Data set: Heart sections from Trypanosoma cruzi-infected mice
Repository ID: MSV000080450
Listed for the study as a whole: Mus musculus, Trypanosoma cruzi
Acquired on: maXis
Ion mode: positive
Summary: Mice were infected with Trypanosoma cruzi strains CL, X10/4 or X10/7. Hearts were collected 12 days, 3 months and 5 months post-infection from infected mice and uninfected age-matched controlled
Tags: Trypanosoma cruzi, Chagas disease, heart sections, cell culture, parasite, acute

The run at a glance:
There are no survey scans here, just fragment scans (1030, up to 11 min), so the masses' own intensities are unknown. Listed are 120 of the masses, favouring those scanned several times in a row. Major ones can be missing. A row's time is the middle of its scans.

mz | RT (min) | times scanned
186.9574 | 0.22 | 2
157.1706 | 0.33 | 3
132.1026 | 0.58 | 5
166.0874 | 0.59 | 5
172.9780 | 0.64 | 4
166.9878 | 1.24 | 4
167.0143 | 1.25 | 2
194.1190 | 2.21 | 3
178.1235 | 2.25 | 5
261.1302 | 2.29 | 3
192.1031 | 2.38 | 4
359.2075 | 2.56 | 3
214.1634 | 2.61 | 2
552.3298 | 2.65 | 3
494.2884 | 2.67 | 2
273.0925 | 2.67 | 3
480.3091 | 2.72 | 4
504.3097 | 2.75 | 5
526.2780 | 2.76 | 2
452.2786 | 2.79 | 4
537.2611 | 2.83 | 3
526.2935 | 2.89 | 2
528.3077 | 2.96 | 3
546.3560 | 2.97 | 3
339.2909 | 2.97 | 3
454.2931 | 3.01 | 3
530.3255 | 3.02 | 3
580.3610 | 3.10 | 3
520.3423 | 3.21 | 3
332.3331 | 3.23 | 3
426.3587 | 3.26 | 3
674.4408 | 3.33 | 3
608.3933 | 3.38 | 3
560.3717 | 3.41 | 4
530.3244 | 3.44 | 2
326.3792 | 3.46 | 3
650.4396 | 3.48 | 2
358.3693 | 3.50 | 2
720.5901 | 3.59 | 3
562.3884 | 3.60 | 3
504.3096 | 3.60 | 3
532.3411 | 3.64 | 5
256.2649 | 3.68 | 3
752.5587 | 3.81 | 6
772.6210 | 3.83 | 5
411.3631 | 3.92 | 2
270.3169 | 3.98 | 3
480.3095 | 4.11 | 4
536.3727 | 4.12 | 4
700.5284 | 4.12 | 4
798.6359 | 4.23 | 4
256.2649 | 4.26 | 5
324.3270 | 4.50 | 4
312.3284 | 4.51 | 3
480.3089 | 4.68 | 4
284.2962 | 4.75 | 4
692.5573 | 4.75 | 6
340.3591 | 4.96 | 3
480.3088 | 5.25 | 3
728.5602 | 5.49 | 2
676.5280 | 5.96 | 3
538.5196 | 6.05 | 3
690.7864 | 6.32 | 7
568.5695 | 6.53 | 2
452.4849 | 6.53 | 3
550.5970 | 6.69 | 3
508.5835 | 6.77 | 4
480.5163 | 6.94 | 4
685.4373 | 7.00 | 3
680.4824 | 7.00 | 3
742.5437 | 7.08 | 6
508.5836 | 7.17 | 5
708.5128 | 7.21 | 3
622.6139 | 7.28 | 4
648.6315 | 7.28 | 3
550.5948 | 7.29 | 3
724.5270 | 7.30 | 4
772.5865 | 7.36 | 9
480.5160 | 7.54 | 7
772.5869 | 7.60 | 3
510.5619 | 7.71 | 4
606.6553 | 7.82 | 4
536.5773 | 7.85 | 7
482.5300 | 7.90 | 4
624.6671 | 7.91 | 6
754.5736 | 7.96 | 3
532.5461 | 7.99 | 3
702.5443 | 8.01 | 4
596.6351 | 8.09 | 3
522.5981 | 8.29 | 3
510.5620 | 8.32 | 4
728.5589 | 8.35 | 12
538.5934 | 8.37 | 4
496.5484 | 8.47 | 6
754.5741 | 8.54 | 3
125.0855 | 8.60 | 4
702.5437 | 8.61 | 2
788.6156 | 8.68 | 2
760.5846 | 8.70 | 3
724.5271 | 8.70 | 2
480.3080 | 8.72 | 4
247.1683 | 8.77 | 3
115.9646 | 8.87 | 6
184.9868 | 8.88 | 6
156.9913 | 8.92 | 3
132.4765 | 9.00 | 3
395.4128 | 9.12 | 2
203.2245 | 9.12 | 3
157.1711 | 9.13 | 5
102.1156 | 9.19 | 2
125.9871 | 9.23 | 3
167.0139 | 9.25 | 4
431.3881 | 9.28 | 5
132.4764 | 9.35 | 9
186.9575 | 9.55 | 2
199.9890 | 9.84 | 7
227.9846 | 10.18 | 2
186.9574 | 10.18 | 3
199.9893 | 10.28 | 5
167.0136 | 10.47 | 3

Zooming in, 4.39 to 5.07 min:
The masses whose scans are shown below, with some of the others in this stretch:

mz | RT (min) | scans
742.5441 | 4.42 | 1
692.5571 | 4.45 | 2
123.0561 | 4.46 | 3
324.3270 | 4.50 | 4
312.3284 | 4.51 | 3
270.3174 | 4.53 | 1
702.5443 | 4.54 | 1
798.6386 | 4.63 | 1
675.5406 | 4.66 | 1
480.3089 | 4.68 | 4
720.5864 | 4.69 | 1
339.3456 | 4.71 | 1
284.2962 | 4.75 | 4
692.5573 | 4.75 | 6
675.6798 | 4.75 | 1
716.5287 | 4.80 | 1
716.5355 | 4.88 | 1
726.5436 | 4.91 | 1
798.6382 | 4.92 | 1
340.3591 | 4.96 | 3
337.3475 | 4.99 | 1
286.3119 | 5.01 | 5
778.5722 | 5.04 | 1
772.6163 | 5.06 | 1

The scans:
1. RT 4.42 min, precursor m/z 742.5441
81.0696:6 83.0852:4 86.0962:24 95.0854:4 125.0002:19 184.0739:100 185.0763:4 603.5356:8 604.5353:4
By mass alone: 86.0962 C5H12N+. Formula candidates: C41H77NO8P+, score 0.13.

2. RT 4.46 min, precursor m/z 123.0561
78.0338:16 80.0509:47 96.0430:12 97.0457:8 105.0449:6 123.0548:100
Losses from the precursor: H2O to 105.0449, HNCO to 80.0509, CH3NO to 78.0338. Likely Nicotinamide, NC(=O)c1cccnc1 (C6H6N2O, [M+H]+). Class: Pyridines and derivatives.
Chance of each structure for C6H6N2O [M+H]+:
- Nicotinamide, NC(=O)c1cccnc1, p=90%
- not listed, p=10%

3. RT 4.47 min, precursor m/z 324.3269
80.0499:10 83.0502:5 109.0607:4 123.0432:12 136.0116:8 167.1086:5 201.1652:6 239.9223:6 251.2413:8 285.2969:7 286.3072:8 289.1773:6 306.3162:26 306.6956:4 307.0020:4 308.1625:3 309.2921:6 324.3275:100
Losses from the precursor: H2O to 306.3162. Ion formula probably C21H42NO+. A better scan would help confirm this.

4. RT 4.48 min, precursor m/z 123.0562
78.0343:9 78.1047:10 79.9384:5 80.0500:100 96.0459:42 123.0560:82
Losses from the precursor: HCN to 96.0459, HNCO to 80.0500. Likely Nicotinamide, NC(=O)c1cccnc1 (C6H6N2O, [M+H]+). Class: Pyridines and derivatives. A better scan would help confirm this.
Chance of each structure for C6H6N2O [M+H]+:
- Nicotinamide, NC(=O)c1cccnc1, p=82%
- not listed, p=18%

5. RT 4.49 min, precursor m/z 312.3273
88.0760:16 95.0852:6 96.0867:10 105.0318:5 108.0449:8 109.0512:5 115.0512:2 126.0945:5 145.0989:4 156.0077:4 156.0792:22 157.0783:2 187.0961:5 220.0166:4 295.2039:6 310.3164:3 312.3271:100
Ion formula probably C20H42NO+. A better scan would help confirm this.

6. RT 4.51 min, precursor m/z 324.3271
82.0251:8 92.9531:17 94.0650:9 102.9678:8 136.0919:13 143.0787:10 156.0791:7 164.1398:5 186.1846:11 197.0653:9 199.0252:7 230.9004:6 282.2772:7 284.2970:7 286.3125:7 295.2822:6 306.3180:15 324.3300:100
Losses from the precursor: H2O to 306.3180. Ion formula probably C21H42NO+. A better scan would help confirm this.

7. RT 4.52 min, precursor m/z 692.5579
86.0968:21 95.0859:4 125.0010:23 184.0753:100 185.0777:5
Lipid: PC O-30:0 (C38H78NO7P, [M+H]+). Only the total of carbons and double bonds is known.

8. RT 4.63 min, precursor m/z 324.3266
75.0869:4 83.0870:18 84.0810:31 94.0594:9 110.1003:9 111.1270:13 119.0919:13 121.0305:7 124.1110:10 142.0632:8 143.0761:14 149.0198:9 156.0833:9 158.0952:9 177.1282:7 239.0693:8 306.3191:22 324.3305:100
By mass alone: 84.0810 C5H10N+, 83.0870 C6H11+. Possible markers: 84.0810 (lysine or pipecolate immonium). Formula candidates: C21H42NO+, score 0.88. The first would be C21H41NO as [M+H]+.

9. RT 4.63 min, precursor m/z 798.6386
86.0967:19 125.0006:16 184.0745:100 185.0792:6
ether phosphatidylcholine; PC O-38:3; C46H88NO7P; [M+H]+. Only the total of carbons and double bonds is known.

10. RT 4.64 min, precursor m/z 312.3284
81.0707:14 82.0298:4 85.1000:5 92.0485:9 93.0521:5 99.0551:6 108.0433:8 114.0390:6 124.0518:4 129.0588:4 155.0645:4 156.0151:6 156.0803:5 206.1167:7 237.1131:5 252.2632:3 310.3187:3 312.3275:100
Composition C20H42NO+; not identified further. A better scan would help confirm this.

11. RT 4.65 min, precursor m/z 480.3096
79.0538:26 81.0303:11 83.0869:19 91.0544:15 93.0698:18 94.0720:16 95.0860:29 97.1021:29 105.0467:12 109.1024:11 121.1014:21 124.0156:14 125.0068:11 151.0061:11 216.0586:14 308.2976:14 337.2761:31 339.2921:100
Lipid: LPE 18:1 (C23H46NO7P, [M+H]+).

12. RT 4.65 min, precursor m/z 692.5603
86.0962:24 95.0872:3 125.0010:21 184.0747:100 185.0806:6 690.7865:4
[M+H]+ of PC O-30:0, C38H78NO7P (rule-based lipid annotation).

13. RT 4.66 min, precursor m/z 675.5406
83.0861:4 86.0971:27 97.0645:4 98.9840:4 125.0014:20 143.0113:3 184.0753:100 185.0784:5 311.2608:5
Lipid: SM 32:1;O2 (C37H75N2O6P, [M+H]+).

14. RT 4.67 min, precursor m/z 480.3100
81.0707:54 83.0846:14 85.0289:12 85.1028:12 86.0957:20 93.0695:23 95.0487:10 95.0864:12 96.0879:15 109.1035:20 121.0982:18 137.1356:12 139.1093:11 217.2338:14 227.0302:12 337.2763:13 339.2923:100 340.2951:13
lysophosphatidylethanolamine; LPE 18:1; C23H46NO7P; [M+H]+. Double-bond position and branching are not determined.

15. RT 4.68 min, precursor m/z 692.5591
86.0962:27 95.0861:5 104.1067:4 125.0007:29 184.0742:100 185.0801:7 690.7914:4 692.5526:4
Level 3: PC O-30:0 | C38H78NO7P | [M+H]+. Sum composition; the individual chains are not resolved.

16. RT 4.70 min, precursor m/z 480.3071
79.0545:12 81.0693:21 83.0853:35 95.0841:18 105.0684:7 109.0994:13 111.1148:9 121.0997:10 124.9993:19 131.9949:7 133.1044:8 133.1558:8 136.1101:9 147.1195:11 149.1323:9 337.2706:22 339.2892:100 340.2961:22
Fragments are those of a lysophosphatidylethanolamine. Mass fits LPE 18:1, C23H46NO7P, as [M+H]+.

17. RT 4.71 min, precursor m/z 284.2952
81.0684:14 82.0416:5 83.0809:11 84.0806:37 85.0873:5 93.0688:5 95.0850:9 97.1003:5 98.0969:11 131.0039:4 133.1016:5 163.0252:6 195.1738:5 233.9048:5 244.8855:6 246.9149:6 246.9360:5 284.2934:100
Ion C18H38NO+, likely [M+H]+ of C18H37NO; structure open.

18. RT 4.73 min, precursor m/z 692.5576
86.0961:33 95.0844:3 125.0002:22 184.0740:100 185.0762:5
[M+H]+ of PC O-30:0, C38H78NO7P (rule-based lipid annotation). Only the total of carbons and double bonds is known.

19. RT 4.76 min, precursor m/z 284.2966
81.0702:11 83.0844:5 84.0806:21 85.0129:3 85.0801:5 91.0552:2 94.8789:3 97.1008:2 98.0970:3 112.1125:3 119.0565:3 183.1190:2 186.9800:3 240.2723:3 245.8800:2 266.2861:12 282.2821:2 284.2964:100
Losses from the precursor: H2O to 266.2861. Ion C18H38NO+, likely [M+H]+ of C18H37NO; structure open.

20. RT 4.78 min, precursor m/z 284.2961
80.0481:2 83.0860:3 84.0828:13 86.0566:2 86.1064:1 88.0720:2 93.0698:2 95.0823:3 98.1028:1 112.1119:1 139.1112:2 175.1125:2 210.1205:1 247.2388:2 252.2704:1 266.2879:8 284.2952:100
Losses from the precursor: H2O to 266.2879, CH4O to 252.2704. Composition C18H38NO+; not identified further. A better scan would help confirm this.

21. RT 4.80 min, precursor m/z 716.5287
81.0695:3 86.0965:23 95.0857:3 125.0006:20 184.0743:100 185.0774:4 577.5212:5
Likely the lipid PE 34:2 (C39H74NO8P, [M+H]+).

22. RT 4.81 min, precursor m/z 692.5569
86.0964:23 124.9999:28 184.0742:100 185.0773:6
[M+H]+ of PC O-30:0, C38H78NO7P (rule-based lipid annotation).

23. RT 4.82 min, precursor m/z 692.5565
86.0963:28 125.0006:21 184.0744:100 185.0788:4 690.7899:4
[M+H]+ of PC O-30:0, C38H78NO7P (rule-based lipid annotation). Sum composition; the individual chains are not resolved.

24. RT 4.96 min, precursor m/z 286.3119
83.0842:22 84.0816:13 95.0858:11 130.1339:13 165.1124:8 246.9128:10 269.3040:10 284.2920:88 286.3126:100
By mass alone: 84.0816 C5H10N+.

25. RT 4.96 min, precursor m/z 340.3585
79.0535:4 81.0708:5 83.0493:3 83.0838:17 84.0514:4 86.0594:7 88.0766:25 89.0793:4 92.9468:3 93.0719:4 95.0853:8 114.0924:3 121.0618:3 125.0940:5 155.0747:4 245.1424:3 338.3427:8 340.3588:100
Ion formula probably C22H46NO+. A better scan would help confirm this.

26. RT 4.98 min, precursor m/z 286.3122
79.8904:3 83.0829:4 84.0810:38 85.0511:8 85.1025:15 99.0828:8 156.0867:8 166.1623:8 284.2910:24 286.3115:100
By mass alone: 85.1025 C6H13+, 84.0810 C5H10N+. Possible markers: 84.0810 (lysine or pipecolate immonium).

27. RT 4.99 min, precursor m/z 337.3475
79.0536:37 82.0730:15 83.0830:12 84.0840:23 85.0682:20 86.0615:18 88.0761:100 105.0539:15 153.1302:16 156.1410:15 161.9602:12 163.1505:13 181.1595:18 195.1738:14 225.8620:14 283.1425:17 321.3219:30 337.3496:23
By mass alone: 105.0539 C4H9O3+, 88.0761 C4H10NO+, 86.0615 C4H8NO+.

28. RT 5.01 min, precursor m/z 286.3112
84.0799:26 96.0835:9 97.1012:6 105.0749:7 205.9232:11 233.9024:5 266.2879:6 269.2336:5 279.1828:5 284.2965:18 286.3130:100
Ion formula probably C18H40NO+.

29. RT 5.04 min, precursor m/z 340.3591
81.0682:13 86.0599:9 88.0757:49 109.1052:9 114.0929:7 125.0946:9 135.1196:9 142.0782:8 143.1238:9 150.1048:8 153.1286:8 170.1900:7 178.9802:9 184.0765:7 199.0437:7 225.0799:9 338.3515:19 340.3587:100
Ion formula probably C22H46NO+. A better scan would help confirm this.

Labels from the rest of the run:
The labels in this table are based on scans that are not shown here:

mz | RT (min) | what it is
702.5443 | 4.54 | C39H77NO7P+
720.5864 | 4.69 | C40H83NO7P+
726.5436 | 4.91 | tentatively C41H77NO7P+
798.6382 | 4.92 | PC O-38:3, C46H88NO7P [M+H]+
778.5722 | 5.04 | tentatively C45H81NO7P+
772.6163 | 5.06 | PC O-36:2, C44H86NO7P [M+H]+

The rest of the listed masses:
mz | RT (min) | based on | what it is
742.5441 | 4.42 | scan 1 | unassigned
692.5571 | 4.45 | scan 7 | PC O-30:0, C38H78NO7P [M+H]+
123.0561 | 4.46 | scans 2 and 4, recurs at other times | likely Nicotinamide, C6H6N2O [M+H]+ (perhaps background, or a peak's tail)
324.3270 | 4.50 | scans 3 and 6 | tentatively C21H42NO+
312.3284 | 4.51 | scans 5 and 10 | tentatively C20H42NO+
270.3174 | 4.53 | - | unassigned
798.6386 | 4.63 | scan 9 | PC O-38:3, C46H88NO7P [M+H]+
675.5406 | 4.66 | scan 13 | SM 32:1;O2, C37H75N2O6P [M+H]+
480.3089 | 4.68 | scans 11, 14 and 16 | LPE 18:1, C23H46NO7P [M+H]+
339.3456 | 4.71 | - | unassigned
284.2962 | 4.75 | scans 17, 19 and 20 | probably C18H37NO [M+H]+
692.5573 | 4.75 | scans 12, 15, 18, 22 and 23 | PC O-30:0, C38H78NO7P [M+H]+
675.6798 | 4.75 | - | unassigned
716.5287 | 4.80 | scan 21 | likely PE 34:2, C39H74NO8P [M+H]+
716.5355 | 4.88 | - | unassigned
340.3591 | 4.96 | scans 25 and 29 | tentatively C22H46NO+
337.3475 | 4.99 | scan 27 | unassigned
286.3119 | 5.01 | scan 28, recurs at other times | tentatively C18H40NO+ (perhaps background, or a peak's tail)